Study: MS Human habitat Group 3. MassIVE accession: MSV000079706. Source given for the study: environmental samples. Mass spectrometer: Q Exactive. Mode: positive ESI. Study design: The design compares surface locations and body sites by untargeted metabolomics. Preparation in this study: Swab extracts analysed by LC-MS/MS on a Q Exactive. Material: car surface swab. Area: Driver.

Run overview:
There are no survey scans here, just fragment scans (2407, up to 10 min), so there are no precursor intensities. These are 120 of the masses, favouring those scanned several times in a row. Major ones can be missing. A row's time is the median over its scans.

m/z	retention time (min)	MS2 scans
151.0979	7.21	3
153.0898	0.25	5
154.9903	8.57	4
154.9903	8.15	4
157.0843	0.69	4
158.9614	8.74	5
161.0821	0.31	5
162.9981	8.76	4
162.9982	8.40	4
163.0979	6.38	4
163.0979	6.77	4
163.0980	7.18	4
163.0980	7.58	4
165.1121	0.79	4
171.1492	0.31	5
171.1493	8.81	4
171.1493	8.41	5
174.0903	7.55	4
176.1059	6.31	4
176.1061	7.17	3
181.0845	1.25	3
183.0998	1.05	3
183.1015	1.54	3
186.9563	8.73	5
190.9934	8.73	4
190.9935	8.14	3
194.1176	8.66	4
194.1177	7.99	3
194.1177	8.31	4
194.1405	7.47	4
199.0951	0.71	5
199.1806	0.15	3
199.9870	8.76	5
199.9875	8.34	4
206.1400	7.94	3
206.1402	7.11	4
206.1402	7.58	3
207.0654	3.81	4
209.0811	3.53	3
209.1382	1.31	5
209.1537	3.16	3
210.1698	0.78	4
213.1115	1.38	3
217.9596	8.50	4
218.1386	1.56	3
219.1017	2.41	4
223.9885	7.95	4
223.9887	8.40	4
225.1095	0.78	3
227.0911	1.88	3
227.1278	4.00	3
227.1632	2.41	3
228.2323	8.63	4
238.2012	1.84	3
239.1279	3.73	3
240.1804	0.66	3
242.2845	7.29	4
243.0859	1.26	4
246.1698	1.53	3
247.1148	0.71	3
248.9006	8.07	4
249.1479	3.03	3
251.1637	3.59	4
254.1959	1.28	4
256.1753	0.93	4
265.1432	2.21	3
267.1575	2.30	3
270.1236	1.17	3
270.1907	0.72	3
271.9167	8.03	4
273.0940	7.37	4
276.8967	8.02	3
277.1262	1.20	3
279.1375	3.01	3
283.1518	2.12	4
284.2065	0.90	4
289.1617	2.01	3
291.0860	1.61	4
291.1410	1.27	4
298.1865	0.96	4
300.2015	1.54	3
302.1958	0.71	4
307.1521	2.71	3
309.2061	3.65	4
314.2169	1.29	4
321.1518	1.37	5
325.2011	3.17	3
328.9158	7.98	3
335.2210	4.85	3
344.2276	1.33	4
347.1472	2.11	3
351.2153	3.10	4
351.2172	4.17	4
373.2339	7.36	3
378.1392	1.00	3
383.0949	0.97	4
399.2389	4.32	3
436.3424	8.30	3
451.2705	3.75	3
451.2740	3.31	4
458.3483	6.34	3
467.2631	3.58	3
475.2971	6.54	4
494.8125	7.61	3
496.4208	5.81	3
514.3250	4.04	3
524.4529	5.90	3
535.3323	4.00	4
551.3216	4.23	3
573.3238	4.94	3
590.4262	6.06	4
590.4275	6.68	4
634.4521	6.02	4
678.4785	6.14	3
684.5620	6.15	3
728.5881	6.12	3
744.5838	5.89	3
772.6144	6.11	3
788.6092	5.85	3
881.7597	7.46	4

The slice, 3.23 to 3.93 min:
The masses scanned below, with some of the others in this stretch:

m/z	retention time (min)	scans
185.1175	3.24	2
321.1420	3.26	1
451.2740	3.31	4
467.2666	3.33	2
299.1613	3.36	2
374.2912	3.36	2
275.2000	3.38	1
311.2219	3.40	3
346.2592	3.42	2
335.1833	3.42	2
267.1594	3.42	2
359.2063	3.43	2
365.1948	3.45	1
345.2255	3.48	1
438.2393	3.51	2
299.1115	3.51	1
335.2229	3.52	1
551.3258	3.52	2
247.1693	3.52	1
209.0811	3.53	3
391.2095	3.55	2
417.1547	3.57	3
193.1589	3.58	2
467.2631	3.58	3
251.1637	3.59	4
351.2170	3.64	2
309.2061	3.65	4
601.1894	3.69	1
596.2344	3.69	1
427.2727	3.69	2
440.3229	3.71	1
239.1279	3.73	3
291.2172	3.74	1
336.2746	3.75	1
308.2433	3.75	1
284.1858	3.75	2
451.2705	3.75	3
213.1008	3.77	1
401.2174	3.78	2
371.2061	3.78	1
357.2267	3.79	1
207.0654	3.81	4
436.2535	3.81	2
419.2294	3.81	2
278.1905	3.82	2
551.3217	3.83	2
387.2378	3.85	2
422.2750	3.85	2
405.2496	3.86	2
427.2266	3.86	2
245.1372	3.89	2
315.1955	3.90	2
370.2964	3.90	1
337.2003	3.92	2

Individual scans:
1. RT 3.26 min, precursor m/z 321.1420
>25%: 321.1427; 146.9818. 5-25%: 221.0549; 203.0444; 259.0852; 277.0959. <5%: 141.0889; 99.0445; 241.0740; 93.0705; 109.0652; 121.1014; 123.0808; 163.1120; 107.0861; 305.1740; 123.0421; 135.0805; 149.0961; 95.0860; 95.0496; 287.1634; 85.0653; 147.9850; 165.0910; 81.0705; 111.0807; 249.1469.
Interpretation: Likely Bis(2-butoxyethyl) hydrogen phosphate, CCCCOCCOP(=O)(O)OCCOCCCC (C12H27O6P, [M+Na]+). (p = 0.70).
Ranked candidates for C12H27O6P [M+Na]+: 70% Bis(2-butoxyethyl) hydrogen phosphate, CCCCOCCOP(=O)(O)OCCOCCCC; 30% other
Assigned peaks: 93.0705: C7H9+; 99.0445: C5H7O2+; 109.0652: C7H9O+; 121.1014: C9H13+; 141.0889: C6H14NaO2+; 146.9818: C2H5NaO4P+; 203.0444: C6H13NaO4P+; 221.0549: C6H15NaO5P+; 321.1427: C12H27NaO6P+ precursor

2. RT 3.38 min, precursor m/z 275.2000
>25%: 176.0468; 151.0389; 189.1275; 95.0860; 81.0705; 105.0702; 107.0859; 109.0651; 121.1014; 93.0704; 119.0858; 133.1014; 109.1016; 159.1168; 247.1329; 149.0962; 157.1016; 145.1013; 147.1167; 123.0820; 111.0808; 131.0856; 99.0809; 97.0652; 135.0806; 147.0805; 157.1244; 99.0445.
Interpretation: The ion is C18H27O2+. (p = 1.00).
Assigned peaks: 81.0705: C6H9+; 93.0704: C7H9+; 95.0860: C7H11+; 97.0652: C6H9O+; 99.0445: C5H7O2+; 99.0809: C6H11O+; 105.0702: C8H9+; 107.0859: C8H11+; 109.0651: C7H9O+; 109.1016: C8H13+; 111.0808: C7H11O+; 119.0858: C9H11+; 121.1014: C9H13+; 131.0856: C10H11+; 133.1014: C10H13+; 145.1013: C11H13+; 147.0805: C10H11O+; 147.1167: C11H15+; 149.0962: C10H13O+; 157.1016: C12H13+; 159.1168: C12H15+; 189.1275: C13H17O+

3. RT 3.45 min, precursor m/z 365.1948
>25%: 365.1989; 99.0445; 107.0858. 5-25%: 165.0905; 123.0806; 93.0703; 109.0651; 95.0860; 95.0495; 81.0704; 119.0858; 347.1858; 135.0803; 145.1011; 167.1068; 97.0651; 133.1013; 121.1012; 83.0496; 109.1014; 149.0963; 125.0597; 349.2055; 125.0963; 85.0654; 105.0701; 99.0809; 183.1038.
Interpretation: Losses from the precursor: H2O to 347.1858. Ranked ion formulas (unconfirmed): C20H29O6+ 0.90. If right, neutral C20H28O6, [M+H]+. If C20H29O6+: assigned product ions: 347.1858 C20H27O5+, 167.1068 C10H15O2+, 165.0905 C10H13O2+, 149.0963 C10H13O+, 145.1011 C11H13+, 133.1013 C10H13+, 125.0963 C8H13O+, 125.0597 C7H9O2+, 123.0806 C8H11O+, 121.1012 C9H13+, 119.0858 C9H11+, 109.1014 C8H13+, 109.0651 C7H9O+, 107.0858 C8H11+, 105.0701 C8H9+, 99.0809 C6H11O+, 99.0445 C5H7O2+, 97.0651 C6H9O+, 95.0860 C7H11+, 95.0495 C6H7O+, 93.0703 C7H9+, 85.0654 C5H9O+, 83.0496 C5H7O+, 81.0704 C6H9+. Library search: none. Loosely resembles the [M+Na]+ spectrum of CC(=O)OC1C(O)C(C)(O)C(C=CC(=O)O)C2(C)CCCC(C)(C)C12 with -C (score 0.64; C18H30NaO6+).

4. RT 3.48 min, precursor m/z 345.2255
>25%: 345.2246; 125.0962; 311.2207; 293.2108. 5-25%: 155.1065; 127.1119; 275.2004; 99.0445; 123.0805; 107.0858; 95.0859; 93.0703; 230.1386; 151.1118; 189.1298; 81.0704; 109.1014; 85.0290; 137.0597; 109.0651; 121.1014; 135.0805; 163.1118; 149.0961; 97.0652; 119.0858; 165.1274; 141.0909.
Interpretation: Fragments with one fitting formula: 165.1274 C11H17O+, 163.1118 C11H15O+, 151.1118 C10H15O+, 149.0961 C10H13O+, 127.1119 C8H15O+, 125.0962 C8H13O+, 123.0805 C8H11O+, 121.1014 C9H13+, 119.0858 C9H11+, 109.1014 C8H13+, 109.0651 C7H9O+, 107.0858 C8H11+, 99.0445 C5H7O2+, 97.0652 C6H9O+, 95.0859 C7H11+, 93.0703 C7H9+, 85.0290 C4H5O2+, 81.0704 C6H9+. Ranked ion formulas (unconfirmed): C18H33O6+ 0.28. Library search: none.

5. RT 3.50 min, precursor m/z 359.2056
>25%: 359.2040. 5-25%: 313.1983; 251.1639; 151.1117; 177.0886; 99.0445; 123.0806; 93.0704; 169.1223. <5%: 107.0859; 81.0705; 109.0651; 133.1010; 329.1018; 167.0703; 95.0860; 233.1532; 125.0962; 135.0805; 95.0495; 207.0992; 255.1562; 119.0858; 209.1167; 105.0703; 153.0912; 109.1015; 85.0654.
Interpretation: Fragments with one fitting formula: 151.1117 C10H15O+, 133.1010 C10H13+, 125.0962 C8H13O+, 123.0806 C8H11O+, 119.0858 C9H11+, 109.1015 C8H13+, 109.0651 C7H9O+, 107.0859 C8H11+, 105.0703 C8H9+, 99.0445 C5H7O2+, 95.0860 C7H11+, 95.0495 C6H7O+, 93.0704 C7H9+, 85.0654 C5H9O+, 81.0705 C6H9+. No formula scored well. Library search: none.

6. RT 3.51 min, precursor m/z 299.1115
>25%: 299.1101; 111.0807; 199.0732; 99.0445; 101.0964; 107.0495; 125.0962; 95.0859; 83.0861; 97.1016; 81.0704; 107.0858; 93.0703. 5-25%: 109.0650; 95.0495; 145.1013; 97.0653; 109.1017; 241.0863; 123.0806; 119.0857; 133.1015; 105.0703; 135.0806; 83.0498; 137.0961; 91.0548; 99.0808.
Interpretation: Losses from the precursor: C6H8O6 to 123.0806. Fragments with one fitting formula: 145.1013 C11H13+, 137.0961 C9H13O+, 133.1015 C10H13+, 125.0962 C8H13O+, 123.0806 C8H11O+, 119.0857 C9H11+, 111.0807 C7H11O+, 109.1017 C8H13+, 109.0650 C7H9O+, 107.0858 C8H11+, 107.0495 C7H7O+, 105.0703 C8H9+, 101.0964 C6H13O+, 99.0808 C6H11O+, 99.0445 C5H7O2+, 97.1016 C7H13+, 97.0653 C6H9O+, 95.0859 C7H11+, 95.0495 C6H7O+, 93.0703 C7H9+, 91.0548 C7H7+, 83.0861 C6H11+, 83.0498 C5H7O+, 81.0704 C6H9+. No formula scored well. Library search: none.

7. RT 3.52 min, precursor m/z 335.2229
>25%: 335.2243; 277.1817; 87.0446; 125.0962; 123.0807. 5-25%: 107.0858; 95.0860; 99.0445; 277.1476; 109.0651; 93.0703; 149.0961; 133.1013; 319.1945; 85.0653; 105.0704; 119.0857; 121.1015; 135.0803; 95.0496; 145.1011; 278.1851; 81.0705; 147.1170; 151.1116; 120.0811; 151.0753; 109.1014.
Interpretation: Fragments with one fitting formula: 149.0961 C10H13O+, 147.1170 C11H15+, 145.1011 C11H13+, 133.1013 C10H13+, 125.0962 C8H13O+, 123.0807 C8H11O+, 121.1015 C9H13+, 120.0811 C8H10N+, 119.0857 C9H11+, 109.1014 C8H13+, 109.0651 C7H9O+, 107.0858 C8H11+, 105.0704 C8H9+, 99.0445 C5H7O2+, 95.0860 C7H11+, 95.0496 C6H7O+, 93.0703 C7H9+, 87.0446 C4H7O2+, 85.0653 C5H9O+, 81.0705 C6H9+. No formula scored well. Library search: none.

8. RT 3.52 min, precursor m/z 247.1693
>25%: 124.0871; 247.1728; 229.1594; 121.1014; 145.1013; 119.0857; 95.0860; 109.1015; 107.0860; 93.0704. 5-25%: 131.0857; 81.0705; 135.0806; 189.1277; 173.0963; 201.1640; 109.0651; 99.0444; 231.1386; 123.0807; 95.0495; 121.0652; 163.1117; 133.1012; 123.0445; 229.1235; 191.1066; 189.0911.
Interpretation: Possibly a dimer of the ion at 124.0871. Losses from the precursor: H2O to 229.1594, CH2O2 to 201.1640, C4H8 to 191.1066. Fragments with one fitting formula: 145.1013 C11H13+, 133.1012 C10H13+, 131.0857 C10H11+, 123.0807 C8H11O+, 123.0445 C7H7O2+, 121.1014 C9H13+, 121.0652 C8H9O+, 119.0857 C9H11+, 109.1015 C8H13+, 109.0651 C7H9O+, 107.0860 C8H11+, 99.0444 C5H7O2+, 95.0860 C7H11+, 95.0495 C6H7O+, 93.0704 C7H9+, 81.0705 C6H9+. No formula scored well. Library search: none.

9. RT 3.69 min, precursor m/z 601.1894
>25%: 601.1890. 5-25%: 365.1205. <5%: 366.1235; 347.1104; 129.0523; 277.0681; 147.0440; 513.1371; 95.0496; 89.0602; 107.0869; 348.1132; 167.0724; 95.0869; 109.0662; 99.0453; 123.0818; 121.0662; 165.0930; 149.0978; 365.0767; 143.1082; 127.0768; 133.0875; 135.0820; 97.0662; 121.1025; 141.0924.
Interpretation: [M+Na]+ of C28H34O13; best candidate, uncertain: O=C(OCCOCCO)c1ccccc1C(=O)OCCOCCOC(=O)c1ccccc1C(=O)OCCOCCO. (p = 0.55).
Ranked candidates for C28H34O13 [M+Na]+: 55% O=C(OCCOCCO)c1ccccc1C(=O)OCCOCCOC(=O)c1ccccc1C(=O)OCCOCCO; 45% other
Assigned peaks: 89.0602: C4H9O2+; 95.0496: C6H7O+; 129.0523: C4H10NaO3+; 147.0440: C9H7O2+; 277.0681: C12H14NaO6+; 347.1104: C16H20NaO7+; 365.1205: C16H22NaO8+; 513.1371: C24H26NaO11+; 601.1890: C28H34NaO13+ precursor

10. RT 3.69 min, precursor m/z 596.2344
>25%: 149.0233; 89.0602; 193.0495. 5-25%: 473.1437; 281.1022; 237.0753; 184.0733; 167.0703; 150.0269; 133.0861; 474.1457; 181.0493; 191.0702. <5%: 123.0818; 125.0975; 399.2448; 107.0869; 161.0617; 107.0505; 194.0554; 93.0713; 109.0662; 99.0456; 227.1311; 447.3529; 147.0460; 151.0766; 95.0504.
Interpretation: Comes out with scan 9, and the two masses fit one molecule, C28H34O13, as [M+Na]+ there and [M+NH4]+ here. The ion is then C28H38NO13+.
Assigned peaks: 89.0602: C4H9O2+; 133.0861: C6H13O3+; 149.0233: C8H5O3+; 167.0703: C9H11O3+; 181.0493: C9H9O4+; 191.0702: C11H11O3+; 193.0495: C10H9O4+; 237.0753: C12H13O5+; 281.1022: C14H17O6+

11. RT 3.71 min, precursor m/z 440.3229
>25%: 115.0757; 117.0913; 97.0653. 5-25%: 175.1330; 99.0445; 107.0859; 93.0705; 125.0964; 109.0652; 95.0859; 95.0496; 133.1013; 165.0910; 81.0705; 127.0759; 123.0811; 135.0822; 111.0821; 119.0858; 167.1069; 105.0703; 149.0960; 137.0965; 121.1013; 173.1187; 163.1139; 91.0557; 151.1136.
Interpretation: C21H46NO8+; most likely C21H42O8 as [M+NH4]+. No structure assigned. (p = 0.81).
Assigned peaks: 81.0705: C6H9+; 93.0705: C7H9+; 95.0496: C6H7O+; 95.0859: C7H11+; 97.0653: C6H9O+; 99.0445: C5H7O2+; 105.0703: C8H9+; 107.0859: C8H11+; 109.0652: C7H9O+; 115.0757: C6H11O2+; 117.0913: C6H13O2+; 119.0858: C9H11+; 121.1013: C9H13+; 123.0811: C8H11O+; 125.0964: C8H13O+; 127.0759: C7H11O2+; 133.1013: C10H13+; 137.0965: C9H13O+; 149.0960: C10H13O+; 165.0910: C10H13O2+; 167.1069: C10H15O2+; 175.1330: C9H19O3+

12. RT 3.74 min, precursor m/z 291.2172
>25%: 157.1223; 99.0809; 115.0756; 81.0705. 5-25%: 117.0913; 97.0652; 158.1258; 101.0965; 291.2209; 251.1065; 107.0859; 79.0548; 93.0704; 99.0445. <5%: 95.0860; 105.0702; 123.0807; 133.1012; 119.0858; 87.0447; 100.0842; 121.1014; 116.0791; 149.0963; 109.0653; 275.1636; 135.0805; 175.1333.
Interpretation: Ranked ion formulas (unconfirmed): C15H31O5+ 0.63. If right, neutral C15H30O5, [M+H]+. If C15H31O5+: fragments: 157.1223 C9H17O2+, 149.0963 C10H13O+, 133.1012 C10H13+, 123.0807 C8H11O+, 121.1014 C9H13+, 119.0858 C9H11+, 117.0913 C6H13O2+, 115.0756 C6H11O2+, 107.0859 C8H11+, 105.0702 C8H9+, 101.0965 C6H13O+, 99.0809 C6H11O+, 99.0445 C5H7O2+, 97.0652 C6H9O+, 95.0860 C7H11+, 93.0704 C7H9+, 87.0447 C4H7O2+, 81.0705 C6H9+, 79.0548 C6H7+. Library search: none.

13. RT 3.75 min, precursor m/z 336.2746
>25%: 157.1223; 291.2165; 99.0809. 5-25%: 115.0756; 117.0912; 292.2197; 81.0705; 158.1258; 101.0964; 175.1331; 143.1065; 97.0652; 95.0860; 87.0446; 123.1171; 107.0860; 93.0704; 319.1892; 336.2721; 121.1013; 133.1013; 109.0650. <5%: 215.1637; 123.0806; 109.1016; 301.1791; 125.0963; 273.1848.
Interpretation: Tentative composition C17H38NO5+. This spectrum alone may not be enough to confirm it. (p = 0.54).
Assigned peaks: 81.0705: C6H9+; 87.0446: C4H7O2+; 93.0704: C7H9+; 95.0860: C7H11+; 97.0652: C6H9O+; 99.0809: C6H11O+; 101.0964: C6H13O+; 107.0860: C8H11+; 109.0650: C7H9O+; 109.1016: C8H13+; 115.0756: C6H11O2+; 117.0912: C6H13O2+; 121.1013: C9H13+; 123.0806: C8H11O+; 123.1171: C9H15+; 125.0963: C8H13O+; 133.1013: C10H13+; 143.1065: C8H15O2+; 157.1223: C9H17O2+; 175.1331: C9H19O3+; 291.2165: C15H31O5+; 336.2721: C17H38NO5+ precursor

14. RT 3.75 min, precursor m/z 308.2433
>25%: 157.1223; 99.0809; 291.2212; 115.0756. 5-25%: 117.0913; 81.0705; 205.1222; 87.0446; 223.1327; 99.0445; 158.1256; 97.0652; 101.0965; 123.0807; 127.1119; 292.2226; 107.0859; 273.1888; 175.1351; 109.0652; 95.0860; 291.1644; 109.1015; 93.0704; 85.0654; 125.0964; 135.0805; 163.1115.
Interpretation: C15H34NO5+; most likely C15H30O5 as [M+NH4]+. No structure assigned. (p = 0.79).
Assigned peaks: 81.0705: C6H9+; 85.0654: C5H9O+; 87.0446: C4H7O2+; 93.0704: C7H9+; 95.0860: C7H11+; 97.0652: C6H9O+; 99.0445: C5H7O2+; 99.0809: C6H11O+; 101.0965: C6H13O+; 107.0859: C8H11+; 109.0652: C7H9O+; 109.1015: C8H13+; 115.0756: C6H11O2+; 117.0913: C6H13O2+; 123.0807: C8H11O+; 125.0964: C8H13O+; 127.1119: C8H15O+; 157.1223: C9H17O2+; 163.1115: C11H15O+

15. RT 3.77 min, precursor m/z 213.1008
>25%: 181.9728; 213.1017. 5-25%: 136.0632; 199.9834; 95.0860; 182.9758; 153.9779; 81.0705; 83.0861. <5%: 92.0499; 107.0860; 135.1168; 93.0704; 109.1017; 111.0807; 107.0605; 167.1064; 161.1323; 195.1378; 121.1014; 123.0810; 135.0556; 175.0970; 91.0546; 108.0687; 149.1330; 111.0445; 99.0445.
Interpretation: The ion is C13H13N2O+. Much of the strong signal is not assigned to this ion.

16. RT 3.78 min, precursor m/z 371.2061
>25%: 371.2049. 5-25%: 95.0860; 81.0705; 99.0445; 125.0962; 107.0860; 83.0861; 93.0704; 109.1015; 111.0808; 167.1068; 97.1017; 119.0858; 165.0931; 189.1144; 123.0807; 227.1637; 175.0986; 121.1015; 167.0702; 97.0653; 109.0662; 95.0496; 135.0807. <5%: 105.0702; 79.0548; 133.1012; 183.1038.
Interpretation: Ranked ion formulas (unconfirmed): C19H31O7+ 0.72. If C19H31O7+: assigned ions: 227.1637 C13H23O3+, 167.1068 C10H15O2+, 167.0702 C9H11O3+, 133.1012 C10H13+, 125.0962 C8H13O+, 123.0807 C8H11O+, 121.1015 C9H13+, 119.0858 C9H11+, 111.0808 C7H11O+, 109.1015 C8H13+, 107.0860 C8H11+, 105.0702 C8H9+, 99.0445 C5H7O2+, 97.1017 C7H13+, 97.0653 C6H9O+, 95.0860 C7H11+, 95.0496 C6H7O+, 93.0704 C7H9+, 83.0861 C6H11+, 81.0705 C6H9+, 79.0548 C6H7+. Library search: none. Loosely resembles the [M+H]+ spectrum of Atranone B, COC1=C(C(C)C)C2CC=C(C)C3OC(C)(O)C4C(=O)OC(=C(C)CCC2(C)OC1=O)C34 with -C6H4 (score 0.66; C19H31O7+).

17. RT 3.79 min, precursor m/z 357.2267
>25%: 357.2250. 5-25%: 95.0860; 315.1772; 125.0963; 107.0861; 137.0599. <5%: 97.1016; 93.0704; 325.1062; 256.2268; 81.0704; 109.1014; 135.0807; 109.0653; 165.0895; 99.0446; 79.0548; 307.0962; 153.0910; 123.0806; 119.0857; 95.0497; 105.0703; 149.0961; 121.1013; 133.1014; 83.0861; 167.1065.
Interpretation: Fragments with one fitting formula: 149.0961 C10H13O+, 133.1014 C10H13+, 125.0963 C8H13O+, 123.0806 C8H11O+, 121.1013 C9H13+, 119.0857 C9H11+, 109.1014 C8H13+, 109.0653 C7H9O+, 107.0861 C8H11+, 105.0703 C8H9+, 99.0446 C5H7O2+, 97.1016 C7H13+, 95.0860 C7H11+, 95.0497 C6H7O+, 93.0704 C7H9+, 83.0861 C6H11+, 81.0704 C6H9+, 79.0548 C6H7+. No formula scored well. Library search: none.

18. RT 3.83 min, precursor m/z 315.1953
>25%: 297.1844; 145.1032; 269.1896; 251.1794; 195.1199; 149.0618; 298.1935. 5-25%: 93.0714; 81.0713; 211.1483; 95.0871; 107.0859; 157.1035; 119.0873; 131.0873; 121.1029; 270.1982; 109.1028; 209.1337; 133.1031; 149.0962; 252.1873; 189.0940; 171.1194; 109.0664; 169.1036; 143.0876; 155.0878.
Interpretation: Losses from the precursor: H2O to 297.1844, CH2O2 to 269.1896, CH2O2 + H2O to 251.1794. Fragments with one fitting formula: 149.0962 C10H13O+, 107.0859 C8H11+. No formula scored well. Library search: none.

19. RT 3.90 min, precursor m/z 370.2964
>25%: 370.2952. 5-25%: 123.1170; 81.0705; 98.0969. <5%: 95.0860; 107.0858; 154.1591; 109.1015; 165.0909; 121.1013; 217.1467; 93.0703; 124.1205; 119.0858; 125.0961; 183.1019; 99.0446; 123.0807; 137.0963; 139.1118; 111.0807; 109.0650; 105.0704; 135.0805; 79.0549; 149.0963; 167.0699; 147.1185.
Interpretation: Tentative composition C21H40NO4+. (p = 0.79).
Assigned peaks: 79.0549: C6H7+; 81.0705: C6H9+; 93.0703: C7H9+; 95.0860: C7H11+; 98.0969: C6H12N+; 99.0446: C5H7O2+; 105.0704: C8H9+; 107.0858: C8H11+; 109.0650: C7H9O+; 109.1015: C8H13+; 111.0807: C7H11O+; 119.0858: C9H11+; 121.1013: C9H13+; 123.0807: C8H11O+; 123.1170: C9H15+; 125.0961: C8H13O+; 137.0963: C9H13O+; 139.1118: C9H15O+; 149.0963: C10H13O+; 154.1591: C10H20N+; 165.0909: C10H13O2+; 167.0699: C9H11O3+; 183.1019: C10H15O3+; 370.2952: C21H40NO4+ precursor

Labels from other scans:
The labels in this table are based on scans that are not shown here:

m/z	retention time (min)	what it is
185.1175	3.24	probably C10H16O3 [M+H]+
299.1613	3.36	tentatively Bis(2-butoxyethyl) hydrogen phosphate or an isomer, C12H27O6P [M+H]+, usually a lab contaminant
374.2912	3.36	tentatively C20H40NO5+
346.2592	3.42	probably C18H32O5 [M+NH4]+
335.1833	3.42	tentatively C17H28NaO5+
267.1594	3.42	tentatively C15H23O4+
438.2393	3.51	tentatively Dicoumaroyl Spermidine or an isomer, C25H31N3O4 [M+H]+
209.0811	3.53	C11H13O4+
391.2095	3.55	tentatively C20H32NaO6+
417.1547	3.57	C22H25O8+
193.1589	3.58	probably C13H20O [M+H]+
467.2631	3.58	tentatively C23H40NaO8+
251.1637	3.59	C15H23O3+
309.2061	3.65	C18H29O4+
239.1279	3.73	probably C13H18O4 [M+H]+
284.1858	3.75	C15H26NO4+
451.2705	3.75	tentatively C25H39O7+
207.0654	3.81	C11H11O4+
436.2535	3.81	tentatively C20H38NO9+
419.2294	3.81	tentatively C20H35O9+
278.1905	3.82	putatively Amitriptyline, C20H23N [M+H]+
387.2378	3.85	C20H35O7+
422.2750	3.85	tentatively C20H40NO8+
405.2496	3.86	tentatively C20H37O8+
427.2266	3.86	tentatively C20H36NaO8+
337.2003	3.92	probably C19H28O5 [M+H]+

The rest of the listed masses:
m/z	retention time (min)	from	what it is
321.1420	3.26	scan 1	likely Bis(2-butoxyethyl) hydrogen phosphate, C12H27O6P [M+Na]+, usually a lab contaminant
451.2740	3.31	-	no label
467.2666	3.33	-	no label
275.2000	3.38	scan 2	C18H27O2+
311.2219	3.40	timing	probably [M+H-H2O]+ of the molecule that gives 346.2592 (C18H32O5)
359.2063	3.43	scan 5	no label
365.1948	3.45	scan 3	no label
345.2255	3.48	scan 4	no label
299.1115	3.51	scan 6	no label
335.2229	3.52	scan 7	no label
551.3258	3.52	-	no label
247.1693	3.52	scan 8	no label
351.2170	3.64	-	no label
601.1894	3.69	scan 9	tentatively O=C(OCCOCCO)c1ccccc1C(=O)OCCOCCOC(=O)c1ccccc1C(=O)OCCOCCO, C28H34O13 [M+Na]+, usually a lab contaminant
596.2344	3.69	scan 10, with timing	probably [M+NH4]+ of the molecule that gives 601.1894 (C28H34O13), usually a lab contaminant
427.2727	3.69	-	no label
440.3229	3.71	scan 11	probably C21H42O8 [M+NH4]+
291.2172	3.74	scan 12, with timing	probably [M+H]+ of the molecule that gives 308.2433 (C15H30O5)
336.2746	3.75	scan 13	tentatively C17H38NO5+
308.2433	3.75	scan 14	probably C15H30O5 [M+NH4]+
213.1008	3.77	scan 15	probably C13H13N2O+ (the spectrum may be mixed)
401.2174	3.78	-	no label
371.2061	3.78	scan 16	no label
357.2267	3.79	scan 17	no label
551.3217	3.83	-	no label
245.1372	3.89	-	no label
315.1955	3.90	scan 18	no label
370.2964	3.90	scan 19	tentatively C21H40NO4+

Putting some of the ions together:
- At 3.42 min, 2 masses probably come from one molecule, C18H32O5: 346.2592 [M+NH4]+ and 311.2219 [M+H-H2O]+.
- At 3.69 min, 2 masses probably come from one molecule, tentatively O=C(OCCOCCO)c1ccccc1C(=O)OCCOCCOC(=O)c1ccccc1C(=O)OCCOCCO (C28H34O13), usually a lab contaminant: 601.1894 [M+Na]+ and 596.2344 [M+NH4]+.
- At 3.75 min, 2 masses probably come from one molecule, C15H30O5: 308.2433 [M+NH4]+ and 291.2172 [M+H]+.